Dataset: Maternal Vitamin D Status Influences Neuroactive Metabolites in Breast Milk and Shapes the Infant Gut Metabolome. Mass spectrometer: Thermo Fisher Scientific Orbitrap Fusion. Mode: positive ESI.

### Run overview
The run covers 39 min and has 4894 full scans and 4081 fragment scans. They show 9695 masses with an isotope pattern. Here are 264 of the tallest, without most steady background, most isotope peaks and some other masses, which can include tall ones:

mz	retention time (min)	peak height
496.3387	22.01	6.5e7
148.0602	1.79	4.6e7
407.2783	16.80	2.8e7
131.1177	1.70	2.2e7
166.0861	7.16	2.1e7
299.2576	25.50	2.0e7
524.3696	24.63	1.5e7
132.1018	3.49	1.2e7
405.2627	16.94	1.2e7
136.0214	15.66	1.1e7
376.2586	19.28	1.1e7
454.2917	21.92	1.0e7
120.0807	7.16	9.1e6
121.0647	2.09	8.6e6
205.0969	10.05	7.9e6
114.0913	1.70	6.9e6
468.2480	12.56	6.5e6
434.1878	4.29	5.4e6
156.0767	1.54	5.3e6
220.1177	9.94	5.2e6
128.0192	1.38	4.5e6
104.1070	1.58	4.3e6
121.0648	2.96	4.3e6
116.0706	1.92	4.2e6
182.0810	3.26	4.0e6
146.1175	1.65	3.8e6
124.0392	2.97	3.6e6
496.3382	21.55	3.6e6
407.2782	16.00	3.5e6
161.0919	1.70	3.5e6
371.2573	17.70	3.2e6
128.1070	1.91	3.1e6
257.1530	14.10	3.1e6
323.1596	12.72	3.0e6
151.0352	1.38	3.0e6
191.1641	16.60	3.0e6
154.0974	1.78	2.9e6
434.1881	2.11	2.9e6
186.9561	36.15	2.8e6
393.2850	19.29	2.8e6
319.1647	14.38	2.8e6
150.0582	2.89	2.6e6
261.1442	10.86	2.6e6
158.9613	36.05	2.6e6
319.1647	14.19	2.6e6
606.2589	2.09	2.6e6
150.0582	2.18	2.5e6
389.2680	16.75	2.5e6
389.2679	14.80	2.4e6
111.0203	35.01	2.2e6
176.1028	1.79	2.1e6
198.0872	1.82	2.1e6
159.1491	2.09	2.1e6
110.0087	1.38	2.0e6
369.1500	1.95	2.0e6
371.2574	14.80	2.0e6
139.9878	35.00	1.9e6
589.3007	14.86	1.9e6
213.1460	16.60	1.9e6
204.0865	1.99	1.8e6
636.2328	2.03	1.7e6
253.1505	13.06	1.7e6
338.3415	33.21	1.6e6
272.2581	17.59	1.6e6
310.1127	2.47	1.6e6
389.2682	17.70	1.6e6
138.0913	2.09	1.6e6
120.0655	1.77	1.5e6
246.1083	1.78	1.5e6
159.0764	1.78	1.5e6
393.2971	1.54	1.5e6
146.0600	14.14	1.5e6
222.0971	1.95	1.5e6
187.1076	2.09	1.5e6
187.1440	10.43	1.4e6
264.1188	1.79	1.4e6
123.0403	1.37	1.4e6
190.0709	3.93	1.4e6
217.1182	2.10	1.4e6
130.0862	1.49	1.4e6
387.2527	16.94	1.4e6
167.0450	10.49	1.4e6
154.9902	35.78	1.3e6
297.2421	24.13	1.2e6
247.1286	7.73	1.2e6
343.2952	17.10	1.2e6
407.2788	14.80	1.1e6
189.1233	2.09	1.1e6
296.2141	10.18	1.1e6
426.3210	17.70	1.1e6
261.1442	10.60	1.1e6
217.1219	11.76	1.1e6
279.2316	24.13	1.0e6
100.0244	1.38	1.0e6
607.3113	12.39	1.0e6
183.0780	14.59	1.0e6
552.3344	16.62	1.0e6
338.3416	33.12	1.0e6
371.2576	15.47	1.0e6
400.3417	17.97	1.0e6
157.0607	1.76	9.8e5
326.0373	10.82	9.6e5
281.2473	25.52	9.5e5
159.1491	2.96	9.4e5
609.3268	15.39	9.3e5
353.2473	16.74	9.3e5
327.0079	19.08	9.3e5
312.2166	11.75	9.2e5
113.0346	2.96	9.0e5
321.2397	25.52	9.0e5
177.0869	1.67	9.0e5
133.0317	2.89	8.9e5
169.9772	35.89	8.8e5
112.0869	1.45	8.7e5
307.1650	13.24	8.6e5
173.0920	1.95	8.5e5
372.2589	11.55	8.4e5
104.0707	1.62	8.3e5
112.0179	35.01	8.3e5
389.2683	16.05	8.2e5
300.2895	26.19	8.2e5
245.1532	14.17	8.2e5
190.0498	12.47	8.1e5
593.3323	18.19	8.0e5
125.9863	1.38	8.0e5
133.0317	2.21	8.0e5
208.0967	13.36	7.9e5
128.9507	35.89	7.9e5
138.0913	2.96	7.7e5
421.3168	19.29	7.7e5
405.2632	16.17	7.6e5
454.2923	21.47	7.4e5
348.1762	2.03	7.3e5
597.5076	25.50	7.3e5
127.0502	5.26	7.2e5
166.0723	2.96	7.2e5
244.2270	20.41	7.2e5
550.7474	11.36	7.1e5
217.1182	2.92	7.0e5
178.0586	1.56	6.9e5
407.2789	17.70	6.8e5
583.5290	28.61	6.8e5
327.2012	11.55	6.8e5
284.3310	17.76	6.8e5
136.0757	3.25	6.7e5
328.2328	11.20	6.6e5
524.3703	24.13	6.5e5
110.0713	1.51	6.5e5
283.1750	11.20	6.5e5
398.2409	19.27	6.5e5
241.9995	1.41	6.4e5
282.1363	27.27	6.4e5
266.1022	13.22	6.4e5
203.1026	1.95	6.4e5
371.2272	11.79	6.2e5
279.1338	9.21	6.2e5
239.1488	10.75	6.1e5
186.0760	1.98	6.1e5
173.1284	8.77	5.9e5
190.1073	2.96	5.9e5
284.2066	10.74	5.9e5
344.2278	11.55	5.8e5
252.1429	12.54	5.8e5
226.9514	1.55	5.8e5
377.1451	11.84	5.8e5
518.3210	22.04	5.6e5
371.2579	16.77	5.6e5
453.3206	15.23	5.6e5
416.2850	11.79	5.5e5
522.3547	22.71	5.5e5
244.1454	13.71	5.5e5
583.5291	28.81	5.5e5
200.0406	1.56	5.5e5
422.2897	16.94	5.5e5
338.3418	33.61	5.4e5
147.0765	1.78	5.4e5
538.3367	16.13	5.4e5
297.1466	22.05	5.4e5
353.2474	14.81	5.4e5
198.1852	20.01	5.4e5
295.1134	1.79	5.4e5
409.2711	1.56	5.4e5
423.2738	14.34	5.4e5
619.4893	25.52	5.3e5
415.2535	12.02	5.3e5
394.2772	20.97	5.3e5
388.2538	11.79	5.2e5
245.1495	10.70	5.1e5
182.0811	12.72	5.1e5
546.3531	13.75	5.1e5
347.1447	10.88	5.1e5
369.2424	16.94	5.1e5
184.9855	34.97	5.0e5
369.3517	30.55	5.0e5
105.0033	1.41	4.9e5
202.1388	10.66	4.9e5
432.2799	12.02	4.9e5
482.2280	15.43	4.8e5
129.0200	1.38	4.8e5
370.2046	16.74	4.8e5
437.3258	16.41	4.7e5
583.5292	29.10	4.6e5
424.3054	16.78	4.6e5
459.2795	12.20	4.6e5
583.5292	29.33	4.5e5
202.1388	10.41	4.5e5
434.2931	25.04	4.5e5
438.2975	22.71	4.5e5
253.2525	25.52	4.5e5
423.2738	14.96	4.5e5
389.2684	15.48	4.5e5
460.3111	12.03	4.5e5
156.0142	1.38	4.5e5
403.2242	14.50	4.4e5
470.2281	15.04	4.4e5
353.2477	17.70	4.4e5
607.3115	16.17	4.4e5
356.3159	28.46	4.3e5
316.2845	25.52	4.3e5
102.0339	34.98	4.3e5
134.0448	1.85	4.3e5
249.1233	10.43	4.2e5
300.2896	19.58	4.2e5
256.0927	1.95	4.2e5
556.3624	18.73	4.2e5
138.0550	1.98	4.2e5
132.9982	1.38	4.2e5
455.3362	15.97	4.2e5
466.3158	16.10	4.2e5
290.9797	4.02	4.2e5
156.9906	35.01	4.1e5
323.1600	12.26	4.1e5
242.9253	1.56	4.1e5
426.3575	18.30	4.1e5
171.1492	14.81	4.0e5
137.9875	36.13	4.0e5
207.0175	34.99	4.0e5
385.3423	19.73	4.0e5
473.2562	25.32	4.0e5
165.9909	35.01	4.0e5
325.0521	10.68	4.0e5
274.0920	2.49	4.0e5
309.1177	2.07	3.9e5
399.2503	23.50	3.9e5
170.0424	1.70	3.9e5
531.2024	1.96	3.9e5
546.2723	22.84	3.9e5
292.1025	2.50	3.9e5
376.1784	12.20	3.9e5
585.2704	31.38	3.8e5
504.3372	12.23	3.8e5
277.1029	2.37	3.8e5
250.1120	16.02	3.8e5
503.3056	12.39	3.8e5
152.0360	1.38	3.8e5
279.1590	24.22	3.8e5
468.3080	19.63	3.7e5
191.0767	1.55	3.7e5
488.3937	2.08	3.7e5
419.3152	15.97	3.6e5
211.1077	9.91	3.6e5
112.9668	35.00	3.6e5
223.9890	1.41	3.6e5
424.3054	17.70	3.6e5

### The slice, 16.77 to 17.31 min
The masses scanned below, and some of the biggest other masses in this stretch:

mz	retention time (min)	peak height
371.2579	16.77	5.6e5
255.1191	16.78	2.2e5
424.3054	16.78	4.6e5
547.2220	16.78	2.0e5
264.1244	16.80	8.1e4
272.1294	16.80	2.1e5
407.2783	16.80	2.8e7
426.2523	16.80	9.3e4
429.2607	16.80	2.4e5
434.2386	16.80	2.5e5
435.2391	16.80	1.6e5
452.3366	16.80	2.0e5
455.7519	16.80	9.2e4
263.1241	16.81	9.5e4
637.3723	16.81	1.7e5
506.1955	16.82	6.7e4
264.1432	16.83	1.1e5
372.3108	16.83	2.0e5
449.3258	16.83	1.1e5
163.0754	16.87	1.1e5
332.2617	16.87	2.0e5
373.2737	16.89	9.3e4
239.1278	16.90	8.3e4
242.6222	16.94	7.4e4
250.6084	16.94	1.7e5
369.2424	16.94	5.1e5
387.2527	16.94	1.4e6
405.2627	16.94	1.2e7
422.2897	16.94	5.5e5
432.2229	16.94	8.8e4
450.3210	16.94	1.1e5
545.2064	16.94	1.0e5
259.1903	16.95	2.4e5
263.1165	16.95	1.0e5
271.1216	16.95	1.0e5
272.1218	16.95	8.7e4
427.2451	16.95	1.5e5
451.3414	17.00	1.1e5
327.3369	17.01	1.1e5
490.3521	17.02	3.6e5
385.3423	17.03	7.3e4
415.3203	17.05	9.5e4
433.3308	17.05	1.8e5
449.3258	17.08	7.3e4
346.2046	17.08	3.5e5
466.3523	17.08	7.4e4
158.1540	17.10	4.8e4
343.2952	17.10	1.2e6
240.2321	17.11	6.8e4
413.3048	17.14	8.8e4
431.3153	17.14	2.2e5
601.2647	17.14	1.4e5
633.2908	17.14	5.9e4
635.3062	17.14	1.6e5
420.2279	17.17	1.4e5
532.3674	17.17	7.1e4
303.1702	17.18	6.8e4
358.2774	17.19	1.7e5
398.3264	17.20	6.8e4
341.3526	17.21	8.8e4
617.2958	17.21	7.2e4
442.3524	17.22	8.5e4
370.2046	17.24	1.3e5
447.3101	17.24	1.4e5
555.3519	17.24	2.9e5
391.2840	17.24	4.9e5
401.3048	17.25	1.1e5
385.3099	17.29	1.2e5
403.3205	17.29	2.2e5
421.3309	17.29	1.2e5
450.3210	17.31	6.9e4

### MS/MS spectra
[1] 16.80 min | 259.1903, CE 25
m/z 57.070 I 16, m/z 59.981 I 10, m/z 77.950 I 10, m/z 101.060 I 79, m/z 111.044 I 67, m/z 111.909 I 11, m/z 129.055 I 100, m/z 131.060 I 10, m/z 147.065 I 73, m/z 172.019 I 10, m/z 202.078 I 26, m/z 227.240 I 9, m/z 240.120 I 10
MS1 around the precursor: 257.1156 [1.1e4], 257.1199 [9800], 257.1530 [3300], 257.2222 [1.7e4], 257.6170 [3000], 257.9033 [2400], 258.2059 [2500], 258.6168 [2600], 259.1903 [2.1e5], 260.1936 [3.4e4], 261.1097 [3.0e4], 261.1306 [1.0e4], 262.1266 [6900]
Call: Ion C14H27O4+, likely [M+H]+ of C14H26O4; structure open. Estimated probability 0.97. Class: Fatty Acyls.
Annotated peaks: 147.065 = C6H11O4+ | 129.055 = C6H9O3+ | 111.044 = C6H7O2+ | 101.060 = C5H9O2+ | 57.070 = C4H9+

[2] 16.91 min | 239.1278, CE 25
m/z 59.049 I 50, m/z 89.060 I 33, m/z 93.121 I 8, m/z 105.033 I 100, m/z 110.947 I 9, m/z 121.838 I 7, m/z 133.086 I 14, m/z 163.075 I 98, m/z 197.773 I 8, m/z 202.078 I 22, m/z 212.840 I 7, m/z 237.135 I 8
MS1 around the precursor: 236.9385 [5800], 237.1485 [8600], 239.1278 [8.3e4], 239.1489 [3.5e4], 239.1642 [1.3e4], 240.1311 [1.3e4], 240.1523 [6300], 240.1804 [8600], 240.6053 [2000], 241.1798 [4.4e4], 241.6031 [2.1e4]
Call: Ion C13H19O4+, likely [M+H]+ of C13H18O4; structure open. Estimated probability 0.95.
Possible structures for C13H18O4 [M+H]+ (probability): 2-[2-(2-methoxyethoxy)ethoxy]-1-phenylethanone, COCCOCCOCC(=O)c1ccccc1 (0.14) | 1-(2-hydroxypropoxy)propan-2-yl benzoate, CC(O)COCC(C)OC(=O)c1ccccc1 (0.09) | none of these (0.77)
Annotated peaks: 163.075 = C10H11O2+ | 133.086 = C6H13O3+ | 105.033 = C7H5O+ | 89.060 = C4H9O2+ | 59.049 = C3H7O+

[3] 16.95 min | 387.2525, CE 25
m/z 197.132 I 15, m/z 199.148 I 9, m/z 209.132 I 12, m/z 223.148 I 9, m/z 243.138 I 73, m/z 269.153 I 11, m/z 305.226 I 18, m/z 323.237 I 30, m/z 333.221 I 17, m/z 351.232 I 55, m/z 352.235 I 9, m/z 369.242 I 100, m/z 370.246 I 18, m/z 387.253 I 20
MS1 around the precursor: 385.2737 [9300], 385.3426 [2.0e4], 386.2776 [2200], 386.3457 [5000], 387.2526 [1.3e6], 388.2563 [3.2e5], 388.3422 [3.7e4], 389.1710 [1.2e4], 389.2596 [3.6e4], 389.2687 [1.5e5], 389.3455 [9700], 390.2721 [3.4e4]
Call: The ion is C24H35O4+. Estimated probability 1.00. Class: Steroids and steroid derivatives. Possibly formed in the source.
Annotated peaks: 387.253 = precursor | 369.242 = C24H33O3+ | 351.232 = C24H31O2+ | 333.221 = C24H29O+ | 323.237 = C23H31O+ | 305.226 = C23H29+ | 269.153 = C18H21O2+ | 243.138 = C16H19O2+ | 223.148 = C17H19+ | 209.132 = C16H17+ | 199.148 = C15H19+ | 197.132 = C15H17+

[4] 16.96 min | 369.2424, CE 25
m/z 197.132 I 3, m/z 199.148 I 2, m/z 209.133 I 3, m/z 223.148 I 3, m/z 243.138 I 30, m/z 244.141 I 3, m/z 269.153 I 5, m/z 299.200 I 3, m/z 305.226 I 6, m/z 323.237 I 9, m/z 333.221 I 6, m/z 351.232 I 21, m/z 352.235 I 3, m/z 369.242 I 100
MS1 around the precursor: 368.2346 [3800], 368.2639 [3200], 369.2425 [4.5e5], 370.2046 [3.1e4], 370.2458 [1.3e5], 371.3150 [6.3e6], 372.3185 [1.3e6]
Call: Comes out with scan 3, which has this ion among its fragments, so it may be a piece formed before the scan. From this scan alone: The ion is C24H33O3+. Estimated probability 1.00. Class: Steroids and steroid derivatives. Possibly formed in the source.
Annotated peaks: 369.242 = precursor | 351.232 = C24H31O2+ | 333.221 = C24H29O+ | 323.237 = C23H31O+ | 305.226 = C23H29+ | 299.200 = C20H27O2+ | 269.153 = C18H21O2+ | 243.138 = C16H19O2+ | 223.148 = C17H19+ | 209.133 = C16H17+ | 199.148 = C15H19+ | 197.132 = C15H17+

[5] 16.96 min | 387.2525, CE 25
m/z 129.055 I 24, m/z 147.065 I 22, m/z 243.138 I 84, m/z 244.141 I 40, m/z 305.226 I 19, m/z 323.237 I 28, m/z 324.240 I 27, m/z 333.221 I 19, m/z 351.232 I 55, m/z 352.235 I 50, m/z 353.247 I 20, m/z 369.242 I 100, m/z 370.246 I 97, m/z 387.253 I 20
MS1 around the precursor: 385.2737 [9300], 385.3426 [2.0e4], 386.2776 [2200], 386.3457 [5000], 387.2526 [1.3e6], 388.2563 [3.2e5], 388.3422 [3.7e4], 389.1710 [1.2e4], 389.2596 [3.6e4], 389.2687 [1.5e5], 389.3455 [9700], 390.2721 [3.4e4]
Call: The ion is C24H35O4+. Estimated probability 1.00. Class: Steroids and steroid derivatives. Possibly formed in the source.
Annotated peaks: 387.253 = precursor | 369.242 = C24H33O3+ | 351.232 = C24H31O2+ | 333.221 = C24H29O+ | 323.237 = C23H31O+ | 305.226 = C23H29+ | 243.138 = C16H19O2+ | 147.065 = C6H11O4+ | 129.055 = C6H9O3+

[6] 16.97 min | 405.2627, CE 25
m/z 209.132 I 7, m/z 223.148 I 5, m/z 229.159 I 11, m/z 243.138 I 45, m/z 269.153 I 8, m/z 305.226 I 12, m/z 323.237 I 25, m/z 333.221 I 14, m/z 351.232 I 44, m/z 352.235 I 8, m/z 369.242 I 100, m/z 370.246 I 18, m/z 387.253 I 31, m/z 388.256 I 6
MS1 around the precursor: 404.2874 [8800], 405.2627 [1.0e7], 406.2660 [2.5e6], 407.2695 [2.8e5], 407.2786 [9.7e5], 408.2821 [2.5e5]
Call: Formula C24H36O5, ion [M+H]+. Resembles 3a-7,12-diketo-cholanic-acid (CC(CCC(=O)O)C1CCC2C3C(=O)CC4CC(O)CCC4(C)C3CC(=O)C12C) but not peak for peak; possibly an isomer. (Steroids and steroid derivatives).
Annotated peaks: 387.253 = C24H35O4+ | 369.242 = C24H33O3+ | 351.232 = C24H31O2+ | 333.221 = C24H29O+ | 323.237 = C23H31O+ | 305.226 = C23H29+ | 243.138 = C16H19O2+ | 229.159 = C16H21O+ | 209.132 = C16H17+

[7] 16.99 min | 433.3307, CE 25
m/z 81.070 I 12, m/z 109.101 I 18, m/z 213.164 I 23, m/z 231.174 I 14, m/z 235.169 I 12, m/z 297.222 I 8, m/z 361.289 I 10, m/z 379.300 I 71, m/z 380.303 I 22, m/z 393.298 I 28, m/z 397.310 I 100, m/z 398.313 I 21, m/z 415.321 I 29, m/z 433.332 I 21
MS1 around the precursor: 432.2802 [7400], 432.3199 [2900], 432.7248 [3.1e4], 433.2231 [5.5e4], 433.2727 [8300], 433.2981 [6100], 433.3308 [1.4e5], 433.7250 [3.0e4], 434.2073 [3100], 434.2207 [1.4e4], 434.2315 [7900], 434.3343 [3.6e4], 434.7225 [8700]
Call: The ion is C27H45O4+. Estimated probability 1.00.
Annotated peaks: 433.332 = precursor | 415.321 = C27H43O3+ | 397.310 = C27H41O2+ | 379.300 = C27H39O+ | 361.289 = C27H37+ | 235.169 = C15H23O2+ | 231.174 = C16H23O+ | 213.164 = C16H21+ | 109.101 = C8H13+ | 81.070 = C6H9+

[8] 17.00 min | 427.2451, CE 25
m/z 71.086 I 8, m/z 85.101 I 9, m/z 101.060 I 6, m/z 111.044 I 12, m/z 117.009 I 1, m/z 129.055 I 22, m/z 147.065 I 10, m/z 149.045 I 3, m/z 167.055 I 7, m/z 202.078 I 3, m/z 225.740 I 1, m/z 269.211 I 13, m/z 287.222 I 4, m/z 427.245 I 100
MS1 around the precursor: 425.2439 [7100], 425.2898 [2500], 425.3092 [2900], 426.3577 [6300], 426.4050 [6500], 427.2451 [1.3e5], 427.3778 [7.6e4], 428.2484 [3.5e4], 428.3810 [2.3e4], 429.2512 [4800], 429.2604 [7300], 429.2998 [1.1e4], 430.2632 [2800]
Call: Elutes with scan 6, and the two masses fit one molecule, C24H36O5, as [M+H]+ there and [M+Na]+ here. Tentatively 3a-7,12-diketo-cholanic-acid, CC(CCC(=O)O)C1CCC2C3C(=O)CC4CC(O)CCC4(C)C3CC(=O)C12C or a related isomer (C24H36O5, [M+Na]+). Estimated probability 0.64. Class: Steroids and steroid derivatives. This ion alone may not settle the call.
Annotated peaks: 427.245 = precursor | 287.222 = C16H31O4+ | 269.211 = C16H29O3+ | 149.045 = C5H9O5+ | 147.065 = C6H11O4+ | 129.055 = C6H9O3+ | 111.044 = C6H7O2+ | 101.060 = C5H9O2+ | 85.101 = C6H13+ | 71.086 = C5H11+

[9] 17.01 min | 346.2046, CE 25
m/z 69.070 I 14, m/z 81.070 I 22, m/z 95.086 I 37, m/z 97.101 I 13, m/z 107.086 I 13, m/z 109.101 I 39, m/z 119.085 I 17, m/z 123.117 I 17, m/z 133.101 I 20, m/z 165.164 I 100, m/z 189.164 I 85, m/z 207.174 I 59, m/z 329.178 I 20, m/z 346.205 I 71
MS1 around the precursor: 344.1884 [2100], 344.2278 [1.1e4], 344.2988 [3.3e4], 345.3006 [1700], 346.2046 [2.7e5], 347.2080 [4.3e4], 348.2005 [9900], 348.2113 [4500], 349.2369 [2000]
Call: The ion is C17H32NO4S+. Estimated probability 0.97.
Annotated peaks: 346.205 = precursor | 329.178 = C17H29O4S+ | 207.174 = C14H23O+ | 189.164 = C14H21+ | 165.164 = C12H21+ | 133.101 = C10H13+ | 123.117 = C9H15+ | 119.085 = C9H11+ | 109.101 = C8H13+ | 107.086 = C8H11+ | 97.101 = C7H13+ | 95.086 = C7H11+ | 81.070 = C6H9+ | 69.070 = C5H9+

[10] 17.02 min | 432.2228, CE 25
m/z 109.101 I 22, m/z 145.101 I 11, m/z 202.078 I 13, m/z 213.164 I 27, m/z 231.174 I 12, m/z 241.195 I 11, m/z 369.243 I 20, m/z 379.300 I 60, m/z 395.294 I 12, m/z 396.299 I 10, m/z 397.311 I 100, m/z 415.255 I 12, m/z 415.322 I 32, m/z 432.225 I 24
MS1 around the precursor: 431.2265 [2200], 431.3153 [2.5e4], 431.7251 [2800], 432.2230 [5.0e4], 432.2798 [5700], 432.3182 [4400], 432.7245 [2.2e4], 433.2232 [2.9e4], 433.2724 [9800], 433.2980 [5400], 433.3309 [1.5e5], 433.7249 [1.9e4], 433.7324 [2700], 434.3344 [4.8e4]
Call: Low-mass fragments fit 145.101 C11H13+, 109.101 C8H13+. No confident formula. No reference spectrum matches.

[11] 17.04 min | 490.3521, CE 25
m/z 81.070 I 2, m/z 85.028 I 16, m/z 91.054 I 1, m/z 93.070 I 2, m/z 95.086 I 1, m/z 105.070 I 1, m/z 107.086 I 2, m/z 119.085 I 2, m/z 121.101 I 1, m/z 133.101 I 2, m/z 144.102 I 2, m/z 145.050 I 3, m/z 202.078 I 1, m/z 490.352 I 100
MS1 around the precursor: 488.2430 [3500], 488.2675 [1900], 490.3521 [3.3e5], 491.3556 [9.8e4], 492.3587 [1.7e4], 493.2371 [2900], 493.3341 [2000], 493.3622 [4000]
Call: The ion is C29H48NO5+. Estimated probability 1.00. Class: Fatty Acyls.
Annotated peaks: 490.352 = precursor | 145.050 = C6H9O4+ | 144.102 = C7H14NO2+ | 133.101 = C10H13+ | 121.101 = C9H13+ | 119.085 = C9H11+ | 107.086 = C8H11+ | 105.070 = C8H9+ | 95.086 = C7H11+ | 93.070 = C7H9+ | 91.054 = C7H7+ | 85.028 = C4H5O2+ | 81.070 = C6H9+

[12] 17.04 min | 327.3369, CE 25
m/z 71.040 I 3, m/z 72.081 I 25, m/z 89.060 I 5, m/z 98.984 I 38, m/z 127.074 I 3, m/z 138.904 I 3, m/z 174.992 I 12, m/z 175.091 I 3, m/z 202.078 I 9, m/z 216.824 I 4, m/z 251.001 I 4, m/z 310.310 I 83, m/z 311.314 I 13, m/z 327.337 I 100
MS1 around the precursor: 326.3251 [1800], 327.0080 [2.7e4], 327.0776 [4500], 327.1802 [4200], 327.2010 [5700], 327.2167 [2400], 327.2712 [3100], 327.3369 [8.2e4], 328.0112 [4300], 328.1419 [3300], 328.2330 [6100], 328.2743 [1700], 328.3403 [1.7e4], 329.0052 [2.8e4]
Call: Tentative composition C20H43N2O+. This spectrum alone may not be enough to confirm it. Estimated probability 0.67.
Possible structures for C20H42N2O [M+H]+ (probability): N-[3-(methylamino)propyl]hexadecanamide, CCCCCCCCCCCCCCCC(=O)NCCCNC (0.29) | none of these (0.71)
Annotated peaks: 327.337 = precursor | 310.310 = C20H40NO+ | 72.081 = C4H10N+

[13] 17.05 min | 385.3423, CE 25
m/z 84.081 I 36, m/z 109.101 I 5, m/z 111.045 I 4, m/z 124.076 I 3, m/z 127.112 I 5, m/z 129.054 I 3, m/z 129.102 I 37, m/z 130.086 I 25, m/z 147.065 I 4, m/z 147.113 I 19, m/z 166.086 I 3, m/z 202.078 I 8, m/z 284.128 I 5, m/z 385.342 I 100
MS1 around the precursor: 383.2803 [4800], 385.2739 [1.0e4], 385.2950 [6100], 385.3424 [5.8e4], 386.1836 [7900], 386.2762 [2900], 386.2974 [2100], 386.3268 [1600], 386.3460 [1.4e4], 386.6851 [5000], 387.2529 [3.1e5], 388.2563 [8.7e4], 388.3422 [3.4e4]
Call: [M+H]+ of C22H44N2O3. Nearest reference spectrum Lys-C16:0, CCCCCCCCCCCCCCCC(=O)NC(CCCCN)C(=O)O; the fit is partial, so an isomer is as likely. Alternative with the same formula: CCCCCCCCCCCCCCCC(=O)NCCCCC(N)C(=O)O. Compound class: Carboxylic acids and derivatives.
Annotated peaks: 385.342 = precursor | 147.113 = C6H15N2O2+ | 130.086 = C6H12NO2+ | 129.102 = C6H13N2O+ | 109.101 = C8H13+ | 84.081 = C5H10N+

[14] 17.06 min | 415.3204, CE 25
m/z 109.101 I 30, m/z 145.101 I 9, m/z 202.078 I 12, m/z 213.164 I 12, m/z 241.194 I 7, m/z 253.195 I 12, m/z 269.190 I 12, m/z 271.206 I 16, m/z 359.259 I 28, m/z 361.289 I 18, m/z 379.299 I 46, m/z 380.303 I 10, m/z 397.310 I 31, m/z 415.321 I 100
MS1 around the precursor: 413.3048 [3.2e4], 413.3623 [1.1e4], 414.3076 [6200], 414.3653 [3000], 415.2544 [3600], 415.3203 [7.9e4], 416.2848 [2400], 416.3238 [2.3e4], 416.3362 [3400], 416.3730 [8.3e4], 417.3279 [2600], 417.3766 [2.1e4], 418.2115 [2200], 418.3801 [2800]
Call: The ion is C27H43O3+. Estimated probability 0.99. Class: Steroids and steroid derivatives.
Annotated peaks: 415.321 = precursor | 397.310 = C27H41O2+ | 379.299 = C27H39O+ | 361.289 = C27H37+ | 359.259 = C23H35O3+ | 271.206 = C19H27O+ | 269.190 = C19H25O+ | 253.195 = C19H25+ | 241.194 = C18H25+ | 213.164 = C16H21+ | 145.101 = C11H13+ | 109.101 = C8H13+

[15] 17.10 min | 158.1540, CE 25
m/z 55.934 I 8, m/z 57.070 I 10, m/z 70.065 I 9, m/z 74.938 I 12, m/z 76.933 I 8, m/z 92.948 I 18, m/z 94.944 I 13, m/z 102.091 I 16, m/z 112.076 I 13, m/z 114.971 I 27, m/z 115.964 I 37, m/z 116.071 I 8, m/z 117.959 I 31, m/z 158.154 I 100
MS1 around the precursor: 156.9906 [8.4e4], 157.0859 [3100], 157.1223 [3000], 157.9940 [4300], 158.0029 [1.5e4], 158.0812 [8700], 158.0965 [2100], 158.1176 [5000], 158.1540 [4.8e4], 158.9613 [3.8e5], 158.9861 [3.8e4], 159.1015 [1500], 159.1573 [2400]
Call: Tentative composition C9H20NO+. This spectrum alone may not be enough to confirm it. Some main peaks are unassigned, so the spectrum may be mixed.

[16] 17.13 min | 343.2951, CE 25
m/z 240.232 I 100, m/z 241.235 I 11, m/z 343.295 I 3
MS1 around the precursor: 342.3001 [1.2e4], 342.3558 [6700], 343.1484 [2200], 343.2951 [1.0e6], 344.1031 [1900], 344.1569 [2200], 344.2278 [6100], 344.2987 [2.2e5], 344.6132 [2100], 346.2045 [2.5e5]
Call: The ion is C19H39N2O3+. Estimated probability 1.00. Class: Carboxylic acids and derivatives.
Annotated peaks: 343.295 = precursor | 240.232 = C15H30NO+

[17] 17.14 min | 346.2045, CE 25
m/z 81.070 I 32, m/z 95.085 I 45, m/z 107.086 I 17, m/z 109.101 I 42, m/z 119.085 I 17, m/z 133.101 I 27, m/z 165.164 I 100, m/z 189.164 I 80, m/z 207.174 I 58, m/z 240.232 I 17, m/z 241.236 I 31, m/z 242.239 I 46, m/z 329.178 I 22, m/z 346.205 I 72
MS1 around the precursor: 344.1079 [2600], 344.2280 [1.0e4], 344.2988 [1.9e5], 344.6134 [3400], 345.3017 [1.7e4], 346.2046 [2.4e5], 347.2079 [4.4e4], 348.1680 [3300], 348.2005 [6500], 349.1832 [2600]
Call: The ion is C17H32NO4S+. Estimated probability 0.97.
Annotated peaks: 346.205 = precursor | 329.178 = C17H29O4S+ | 240.232 = C15H30NO+ | 207.174 = C14H23O+ | 189.164 = C14H21+ | 165.164 = C12H21+ | 133.101 = C10H13+ | 119.085 = C9H11+ | 109.101 = C8H13+ | 107.086 = C8H11+ | 95.085 = C7H11+ | 81.070 = C6H9+

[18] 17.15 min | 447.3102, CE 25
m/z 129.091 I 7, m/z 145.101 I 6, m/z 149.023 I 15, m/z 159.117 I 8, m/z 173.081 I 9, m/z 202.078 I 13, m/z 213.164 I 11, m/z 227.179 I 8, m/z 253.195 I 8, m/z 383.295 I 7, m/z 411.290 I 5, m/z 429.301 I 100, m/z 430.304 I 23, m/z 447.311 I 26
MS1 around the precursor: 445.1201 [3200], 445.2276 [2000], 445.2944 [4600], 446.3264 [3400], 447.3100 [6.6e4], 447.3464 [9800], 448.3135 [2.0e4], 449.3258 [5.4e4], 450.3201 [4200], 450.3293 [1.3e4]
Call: The ion is C27H43O5+. Estimated probability 0.97.
Annotated peaks: 447.311 = precursor | 429.301 = C27H41O4+ | 411.290 = C27H39O3+ | 383.295 = C26H39O2+ | 253.195 = C19H25+ | 227.179 = C17H23+ | 213.164 = C16H21+ | 173.081 = C8H13O4+ | 159.117 = C12H15+ | 149.023 = C8H5O3+ | 145.101 = C11H13+ | 129.091 = C7H13O2+

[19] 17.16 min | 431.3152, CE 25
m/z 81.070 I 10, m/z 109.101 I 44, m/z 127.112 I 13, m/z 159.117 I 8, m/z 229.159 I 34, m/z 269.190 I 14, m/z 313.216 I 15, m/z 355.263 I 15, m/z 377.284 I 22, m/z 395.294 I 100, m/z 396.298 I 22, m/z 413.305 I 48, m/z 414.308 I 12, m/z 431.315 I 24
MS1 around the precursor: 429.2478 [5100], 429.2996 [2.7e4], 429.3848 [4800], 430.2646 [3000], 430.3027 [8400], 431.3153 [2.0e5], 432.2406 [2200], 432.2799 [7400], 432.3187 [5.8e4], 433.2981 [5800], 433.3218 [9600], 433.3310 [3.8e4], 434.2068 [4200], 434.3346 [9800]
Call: The ion is C27H43O4+. Estimated probability 0.99. Class: Steroids and steroid derivatives.
Annotated peaks: 431.315 = precursor | 413.305 = C27H41O3+ | 395.294 = C27H39O2+ | 377.284 = C27H37O+ | 355.263 = C24H35O2+ | 313.216 = C21H29O2+ | 269.190 = C19H25O+ | 229.159 = C16H21O+ | 159.117 = C12H15+ | 127.112 = C8H15O+ | 109.101 = C8H13+ | 81.070 = C6H9+

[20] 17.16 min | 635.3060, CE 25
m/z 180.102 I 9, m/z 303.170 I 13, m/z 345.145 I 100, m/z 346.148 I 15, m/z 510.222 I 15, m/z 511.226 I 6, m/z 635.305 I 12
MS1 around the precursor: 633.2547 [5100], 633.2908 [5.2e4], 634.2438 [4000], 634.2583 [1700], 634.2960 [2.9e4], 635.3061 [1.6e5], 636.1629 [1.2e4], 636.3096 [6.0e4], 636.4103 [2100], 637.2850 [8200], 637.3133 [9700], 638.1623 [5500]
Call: Ion C34H43N4O8+, likely [M+H]+ of C34H42N4O8; structure open. Estimated probability 0.85. Class: Tetrapyrroles and derivatives.
Annotated peaks: 635.305 = precursor | 510.222 = C27H32N3O7+ | 345.145 = C18H21N2O5+ | 303.170 = C17H23N2O3+ | 180.102 = C10H14NO2+

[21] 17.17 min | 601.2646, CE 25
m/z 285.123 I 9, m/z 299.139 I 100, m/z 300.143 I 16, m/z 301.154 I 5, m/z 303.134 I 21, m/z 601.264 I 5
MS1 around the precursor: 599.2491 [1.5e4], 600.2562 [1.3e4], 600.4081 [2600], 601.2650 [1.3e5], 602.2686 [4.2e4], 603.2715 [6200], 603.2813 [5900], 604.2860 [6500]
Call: The ion is C33H37N4O7+. Estimated probability 0.95. Class: Tetrapyrroles and derivatives.
Annotated peaks: 601.264 = precursor | 303.134 = C16H19N2O4+ | 301.154 = C17H21N2O3+ | 299.139 = C17H19N2O3+ | 285.123 = C16H17N2O3+

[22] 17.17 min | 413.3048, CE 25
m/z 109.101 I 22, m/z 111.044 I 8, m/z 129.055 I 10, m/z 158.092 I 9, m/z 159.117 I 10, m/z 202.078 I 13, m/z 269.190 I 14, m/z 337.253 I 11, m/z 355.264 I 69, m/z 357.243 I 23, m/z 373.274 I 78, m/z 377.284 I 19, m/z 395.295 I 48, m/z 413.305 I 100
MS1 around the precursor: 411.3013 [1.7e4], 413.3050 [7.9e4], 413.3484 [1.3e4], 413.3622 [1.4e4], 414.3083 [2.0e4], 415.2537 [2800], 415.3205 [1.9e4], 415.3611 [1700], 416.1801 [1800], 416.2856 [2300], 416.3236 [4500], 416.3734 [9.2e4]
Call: Appears at about the same time as scan 19, which has this ion among its fragments, so it may be a piece formed before the scan. Going by this scan only: The ion is C27H41O3+. Estimated probability 0.92. Class: Steroids and steroid derivatives.
Annotated peaks: 413.305 = precursor | 395.295 = C27H39O2+ | 377.284 = C27H37O+ | 373.274 = C24H37O3+ | 357.243 = C23H33O3+ | 355.264 = C24H35O2+ | 337.253 = C24H33O+ | 269.190 = C19H25O+ | 159.117 = C12H15+ | 129.055 = C6H9O3+ | 111.044 = C6H7O2+ | 109.101 = C8H13+

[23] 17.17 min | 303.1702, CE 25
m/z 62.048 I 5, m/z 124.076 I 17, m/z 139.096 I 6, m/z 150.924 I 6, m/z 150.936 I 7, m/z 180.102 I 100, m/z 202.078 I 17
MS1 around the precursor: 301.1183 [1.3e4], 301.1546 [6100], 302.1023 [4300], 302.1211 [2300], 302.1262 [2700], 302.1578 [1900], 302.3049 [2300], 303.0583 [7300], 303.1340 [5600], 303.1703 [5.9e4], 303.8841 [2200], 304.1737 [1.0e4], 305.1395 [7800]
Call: Tentative composition C17H23N2O3+. Estimated probability 0.78.
Annotated peaks: 180.102 = C10H14NO2+ | 124.076 = C7H10NO+

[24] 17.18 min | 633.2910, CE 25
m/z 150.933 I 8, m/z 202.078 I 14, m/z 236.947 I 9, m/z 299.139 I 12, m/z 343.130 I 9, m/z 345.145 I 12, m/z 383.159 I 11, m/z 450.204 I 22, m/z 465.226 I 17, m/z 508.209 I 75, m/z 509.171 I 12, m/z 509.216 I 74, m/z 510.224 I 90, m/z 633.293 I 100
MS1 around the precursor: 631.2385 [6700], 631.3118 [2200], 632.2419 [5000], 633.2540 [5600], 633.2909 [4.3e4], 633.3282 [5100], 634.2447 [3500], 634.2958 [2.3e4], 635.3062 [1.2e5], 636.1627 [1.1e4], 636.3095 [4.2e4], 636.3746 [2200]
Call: Tentative composition C34H41N4O8+. Estimated probability 0.59.
Annotated peaks: 633.293 = precursor | 510.224 = C27H32N3O7+ | 508.209 = C27H30N3O7+ | 465.226 = C28H33O6+ | 383.159 = C21H23N2O5+ | 345.145 = C18H21N2O5+ | 299.139 = C17H19N2O3+

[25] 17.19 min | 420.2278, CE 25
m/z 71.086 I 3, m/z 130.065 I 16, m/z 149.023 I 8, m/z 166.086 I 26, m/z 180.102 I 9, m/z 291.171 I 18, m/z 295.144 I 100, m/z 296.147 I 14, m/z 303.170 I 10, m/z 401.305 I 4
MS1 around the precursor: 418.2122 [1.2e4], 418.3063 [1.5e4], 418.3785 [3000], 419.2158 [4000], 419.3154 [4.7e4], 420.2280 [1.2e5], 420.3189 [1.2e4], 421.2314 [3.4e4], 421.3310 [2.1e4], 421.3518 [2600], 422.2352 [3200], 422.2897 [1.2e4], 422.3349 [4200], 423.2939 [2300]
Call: Tentative composition C25H30N3O3+. Estimated probability 0.61.
Annotated peaks: 303.170 = C17H23N2O3+ | 295.144 = C18H19N2O2+ | 291.171 = C16H23N2O3+ | 180.102 = C10H14NO2+ | 166.086 = C9H12NO2+ | 149.023 = C8H5O3+ | 130.065 = C9H8N+

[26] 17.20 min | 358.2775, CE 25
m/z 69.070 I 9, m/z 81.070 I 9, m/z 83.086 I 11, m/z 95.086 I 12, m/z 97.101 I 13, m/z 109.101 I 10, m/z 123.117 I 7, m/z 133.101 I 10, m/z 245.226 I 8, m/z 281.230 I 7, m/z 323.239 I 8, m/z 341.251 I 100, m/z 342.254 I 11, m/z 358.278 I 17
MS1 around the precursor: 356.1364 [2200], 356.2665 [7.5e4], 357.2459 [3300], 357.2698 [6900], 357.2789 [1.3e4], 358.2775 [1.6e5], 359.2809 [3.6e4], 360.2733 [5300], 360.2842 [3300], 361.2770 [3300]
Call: Ion C20H40NO2S+; neutral C20H39NO2S, RDBE 2; structure open.
Annotated peaks: 358.278 = precursor | 341.251 = C20H37O2S+ | 323.239 = C20H35OS+ | 281.230 = C18H33S+ | 245.226 = C18H29+ | 133.101 = C10H13+ | 123.117 = C9H15+ | 109.101 = C8H13+ | 97.101 = C7H13+ | 95.086 = C7H11+ | 83.086 = C6H11+ | 81.070 = C6H9+ | 69.070 = C5H9+

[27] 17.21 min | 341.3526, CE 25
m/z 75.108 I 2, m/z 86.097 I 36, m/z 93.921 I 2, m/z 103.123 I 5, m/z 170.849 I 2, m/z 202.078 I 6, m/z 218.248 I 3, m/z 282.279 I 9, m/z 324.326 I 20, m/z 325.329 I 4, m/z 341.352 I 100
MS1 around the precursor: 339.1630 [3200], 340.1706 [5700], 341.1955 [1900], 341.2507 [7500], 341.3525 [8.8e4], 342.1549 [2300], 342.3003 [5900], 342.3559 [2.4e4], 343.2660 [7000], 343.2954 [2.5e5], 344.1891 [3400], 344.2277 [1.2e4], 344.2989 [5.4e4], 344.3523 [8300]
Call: Ion C21H45N2O+, likely [M+H]+ of C21H44N2O; structure open. Estimated probability 0.96. Class: Fatty Acyls.
Possible structures for C21H44N2O [M+H]+ (probability): N-(5-aminopentyl)hexadecanamide, CCCCCCCCCCCCCCCC(=O)NCCCCCN (in silico) (0.12) | none of these (0.88)
Annotated peaks: 341.352 = precursor | 324.326 = C21H42NO+ | 282.279 = C18H36NO+ | 103.123 = C5H15N2+ | 86.097 = C5H12N+

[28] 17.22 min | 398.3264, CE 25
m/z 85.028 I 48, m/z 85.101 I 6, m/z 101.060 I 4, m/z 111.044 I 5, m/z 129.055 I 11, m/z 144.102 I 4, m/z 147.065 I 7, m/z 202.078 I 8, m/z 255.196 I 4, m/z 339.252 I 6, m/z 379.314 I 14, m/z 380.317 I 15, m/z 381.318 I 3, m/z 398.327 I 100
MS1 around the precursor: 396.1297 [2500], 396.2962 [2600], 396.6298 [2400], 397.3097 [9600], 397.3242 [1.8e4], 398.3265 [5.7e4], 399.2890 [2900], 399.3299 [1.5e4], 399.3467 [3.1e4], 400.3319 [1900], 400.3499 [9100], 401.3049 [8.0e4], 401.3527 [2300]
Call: Lipid: CAR 16:1 (C23H43NO4, [M+H]+).
Annotated peaks: 398.327 = precursor | 380.317 = C23H42NO3+ | 339.252 = C20H35O4+ | 255.196 = C15H27O3+ | 147.065 = C6H11O4+ | 144.102 = C7H14NO2+ | 129.055 = C6H9O3+ | 111.044 = C6H7O2+ | 101.060 = C5H9O2+ | 85.101 = C6H13+ | 85.028 = C4H5O2+

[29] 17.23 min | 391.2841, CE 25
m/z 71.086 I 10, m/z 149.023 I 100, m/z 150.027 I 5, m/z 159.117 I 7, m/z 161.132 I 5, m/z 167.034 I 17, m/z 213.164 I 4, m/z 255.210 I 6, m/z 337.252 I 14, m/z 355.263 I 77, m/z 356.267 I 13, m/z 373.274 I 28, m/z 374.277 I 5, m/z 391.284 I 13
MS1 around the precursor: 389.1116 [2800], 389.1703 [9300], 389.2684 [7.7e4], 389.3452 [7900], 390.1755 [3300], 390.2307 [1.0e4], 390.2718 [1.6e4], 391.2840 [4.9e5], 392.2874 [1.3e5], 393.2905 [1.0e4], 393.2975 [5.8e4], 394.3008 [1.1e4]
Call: The ion is C24H39O4+. Estimated probability 1.00. Class: Steroids and steroid derivatives.
Annotated peaks: 391.284 = precursor | 373.274 = C24H37O3+ | 355.263 = C24H35O2+ | 337.252 = C24H33O+ | 255.210 = C19H27+ | 213.164 = C16H21+ | 167.034 = C8H7O4+ | 161.132 = C12H17+ | 159.117 = C12H15+ | 149.023 = C8H5O3+ | 71.086 = C5H11+

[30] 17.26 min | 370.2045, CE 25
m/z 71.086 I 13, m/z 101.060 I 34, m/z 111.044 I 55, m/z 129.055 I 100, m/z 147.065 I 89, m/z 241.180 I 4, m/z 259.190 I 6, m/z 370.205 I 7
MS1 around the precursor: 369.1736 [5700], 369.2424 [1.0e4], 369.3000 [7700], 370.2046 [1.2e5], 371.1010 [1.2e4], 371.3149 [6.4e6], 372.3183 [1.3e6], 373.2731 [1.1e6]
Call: Likely magnesium adduct ion: MgC15H33NO6Na+. Estimated probability 0.55.

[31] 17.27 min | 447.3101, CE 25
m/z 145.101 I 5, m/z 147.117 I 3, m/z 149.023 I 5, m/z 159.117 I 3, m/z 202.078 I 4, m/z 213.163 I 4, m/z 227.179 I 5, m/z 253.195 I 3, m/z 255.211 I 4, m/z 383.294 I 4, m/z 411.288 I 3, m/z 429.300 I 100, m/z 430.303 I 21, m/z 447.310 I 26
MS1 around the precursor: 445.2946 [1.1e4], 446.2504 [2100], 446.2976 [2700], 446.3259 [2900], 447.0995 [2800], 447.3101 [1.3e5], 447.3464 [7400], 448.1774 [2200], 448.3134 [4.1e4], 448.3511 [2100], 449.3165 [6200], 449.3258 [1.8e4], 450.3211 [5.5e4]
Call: The ion is C27H43O5+. Estimated probability 0.97.
Annotated peaks: 447.310 = precursor | 429.300 = C27H41O4+ | 227.179 = C17H23+ | 149.023 = C8H5O3+ | 145.101 = C11H13+

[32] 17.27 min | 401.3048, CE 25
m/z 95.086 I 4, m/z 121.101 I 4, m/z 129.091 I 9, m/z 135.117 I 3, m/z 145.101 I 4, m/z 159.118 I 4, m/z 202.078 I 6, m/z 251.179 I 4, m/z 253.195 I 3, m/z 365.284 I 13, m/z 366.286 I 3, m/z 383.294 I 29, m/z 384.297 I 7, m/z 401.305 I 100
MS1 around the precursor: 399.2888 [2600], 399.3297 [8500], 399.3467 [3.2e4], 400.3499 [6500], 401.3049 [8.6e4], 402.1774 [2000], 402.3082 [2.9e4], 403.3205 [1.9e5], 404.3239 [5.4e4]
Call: The ion is C26H41O3+. Estimated probability 0.95. Class: Steroids and steroid derivatives.
Annotated peaks: 401.305 = precursor | 383.294 = C26H39O2+ | 365.284 = C26H37O+ | 253.195 = C19H25+ | 159.118 = C12H15+ | 145.101 = C11H13+ | 135.117 = C10H15+ | 129.091 = C7H13O2+ | 121.101 = C9H13+ | 95.086 = C7H11+

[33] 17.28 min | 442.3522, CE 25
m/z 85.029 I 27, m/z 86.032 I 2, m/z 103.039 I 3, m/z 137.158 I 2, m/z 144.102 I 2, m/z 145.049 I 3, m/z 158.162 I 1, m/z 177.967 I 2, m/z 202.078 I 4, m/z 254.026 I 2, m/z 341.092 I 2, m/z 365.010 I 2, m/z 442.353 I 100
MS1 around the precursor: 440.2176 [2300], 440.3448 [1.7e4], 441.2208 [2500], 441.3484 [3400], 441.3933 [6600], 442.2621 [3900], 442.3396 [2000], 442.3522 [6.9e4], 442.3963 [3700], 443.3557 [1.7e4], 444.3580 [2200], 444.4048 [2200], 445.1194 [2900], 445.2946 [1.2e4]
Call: Lipid: CAR 18:1;O (C25H47NO5, [M+H]+). Only the carbons, unsaturation and extra oxygens of the chain are known.
Annotated peaks: 442.353 = precursor | 145.049 = C6H9O4+ | 144.102 = C7H14NO2+ | 103.039 = C4H7O3+ | 85.029 = C4H5O2+

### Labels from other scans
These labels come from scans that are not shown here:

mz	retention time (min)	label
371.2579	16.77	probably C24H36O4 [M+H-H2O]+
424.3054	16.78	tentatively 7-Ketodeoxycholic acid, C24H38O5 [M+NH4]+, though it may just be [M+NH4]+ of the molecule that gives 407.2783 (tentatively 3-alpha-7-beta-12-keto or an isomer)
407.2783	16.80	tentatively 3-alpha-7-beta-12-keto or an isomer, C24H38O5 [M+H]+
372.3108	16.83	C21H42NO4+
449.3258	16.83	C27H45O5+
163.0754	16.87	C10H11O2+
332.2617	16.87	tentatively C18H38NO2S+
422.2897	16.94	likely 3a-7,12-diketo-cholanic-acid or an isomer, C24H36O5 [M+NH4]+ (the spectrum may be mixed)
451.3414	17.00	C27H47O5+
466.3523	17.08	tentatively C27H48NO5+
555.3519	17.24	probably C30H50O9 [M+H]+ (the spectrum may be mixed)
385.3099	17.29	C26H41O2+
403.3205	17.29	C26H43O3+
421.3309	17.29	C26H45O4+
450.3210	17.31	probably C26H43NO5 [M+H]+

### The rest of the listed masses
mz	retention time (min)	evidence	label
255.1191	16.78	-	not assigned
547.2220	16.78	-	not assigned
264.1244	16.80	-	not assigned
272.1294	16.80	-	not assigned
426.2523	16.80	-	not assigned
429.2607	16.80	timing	probably [M+Na]+ of the molecule that gives 407.2783 (tentatively 3-alpha-7-beta-12-keto or an isomer)
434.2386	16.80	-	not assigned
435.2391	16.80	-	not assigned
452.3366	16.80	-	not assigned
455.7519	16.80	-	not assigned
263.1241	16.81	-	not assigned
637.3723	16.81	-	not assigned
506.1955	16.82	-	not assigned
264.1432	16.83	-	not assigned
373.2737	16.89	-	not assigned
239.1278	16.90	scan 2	probably C13H18O4 [M+H]+
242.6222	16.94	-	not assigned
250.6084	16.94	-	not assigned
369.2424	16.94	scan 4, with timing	probably [M+H-2H2O]+ of the molecule that gives 422.2897 (likely 3a-7,12-diketo-cholanic-acid or an isomer)
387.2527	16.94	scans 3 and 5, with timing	probably [M+H-H2O]+ of the molecule that gives 422.2897 (likely 3a-7,12-diketo-cholanic-acid or an isomer)
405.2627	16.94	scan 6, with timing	probably [M+H]+ of the molecule that gives 422.2897 (likely 3a-7,12-diketo-cholanic-acid or an isomer)
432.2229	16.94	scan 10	not assigned
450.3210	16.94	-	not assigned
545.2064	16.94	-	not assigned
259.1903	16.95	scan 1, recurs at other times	probably C14H26O4 [M+H]+ (perhaps background, or a peak's tail)
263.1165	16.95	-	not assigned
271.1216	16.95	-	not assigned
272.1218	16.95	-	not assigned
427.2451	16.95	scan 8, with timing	probably [M+Na]+ of the molecule that gives 422.2897 (likely 3a-7,12-diketo-cholanic-acid or an isomer)
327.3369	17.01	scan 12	tentatively C20H43N2O+
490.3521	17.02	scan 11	C29H48NO5+
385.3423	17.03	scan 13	tentatively Lys-C16:0 or an isomer, C22H44N2O3 [M+H]+
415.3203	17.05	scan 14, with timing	probably [M+H-2H2O]+ of the molecule that gives 451.3414 (C27H46O5)
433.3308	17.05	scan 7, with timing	probably [M+H-H2O]+ of the molecule that gives 451.3414 (C27H46O5)
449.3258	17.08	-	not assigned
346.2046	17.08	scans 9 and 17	C17H32NO4S+
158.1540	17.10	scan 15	tentatively C9H20NO+ (the spectrum may be mixed)
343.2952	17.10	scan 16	C19H39N2O3+
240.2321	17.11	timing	probably an in-source fragment of the molecule that gives 343.2952 (C19H39N2O3+)
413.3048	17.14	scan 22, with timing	C27H41O3+, probably an in-source fragment of the molecule that gives 431.3153 (C27H43O4+)
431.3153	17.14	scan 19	C27H43O4+
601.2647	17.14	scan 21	C33H37N4O7+
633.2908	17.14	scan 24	tentatively C34H41N4O8+
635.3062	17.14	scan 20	probably C34H42N4O8 [M+H]+
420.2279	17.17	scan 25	tentatively C25H30N3O3+
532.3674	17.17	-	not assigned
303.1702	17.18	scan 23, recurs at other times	tentatively C17H23N2O3+ (perhaps background, or a peak's tail)
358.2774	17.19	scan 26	C20H40NO2S+
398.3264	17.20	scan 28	CAR 16:1, C23H43NO4 [M+H]+
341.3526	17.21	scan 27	probably C21H44N2O [M+H]+
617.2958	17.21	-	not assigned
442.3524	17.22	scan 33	CAR 18:1;O, C25H47NO5 [M+H]+
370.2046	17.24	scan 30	probably a magnesium adduct ion
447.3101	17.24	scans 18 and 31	C27H43O5+
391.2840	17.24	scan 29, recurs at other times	C24H39O4+ (perhaps background, or a peak's tail)
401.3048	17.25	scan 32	C26H41O3+

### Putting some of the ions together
- At 16.80 min, 2 masses probably come from one molecule, tentatively 3-alpha-7-beta-12-keto or an isomer (C24H38O5): 407.2783 [M+H]+ and 429.2607 [M+Na]+.
- At 16.94 min, 5 masses probably come from one molecule, likely 3a-7,12-diketo-cholanic-acid or an isomer (C24H36O5): 422.2897 [M+NH4]+, 405.2627 [M+H]+, 427.2451 [M+Na]+, 387.2527 [M+H-H2O]+ and 369.2424 [M+H-2H2O]+.
- At 17.00 min, 3 masses probably come from one molecule, C27H46O5: 451.3414 [M+H]+, 433.3308 [M+H-H2O]+ and 415.3203 [M+H-2H2O]+.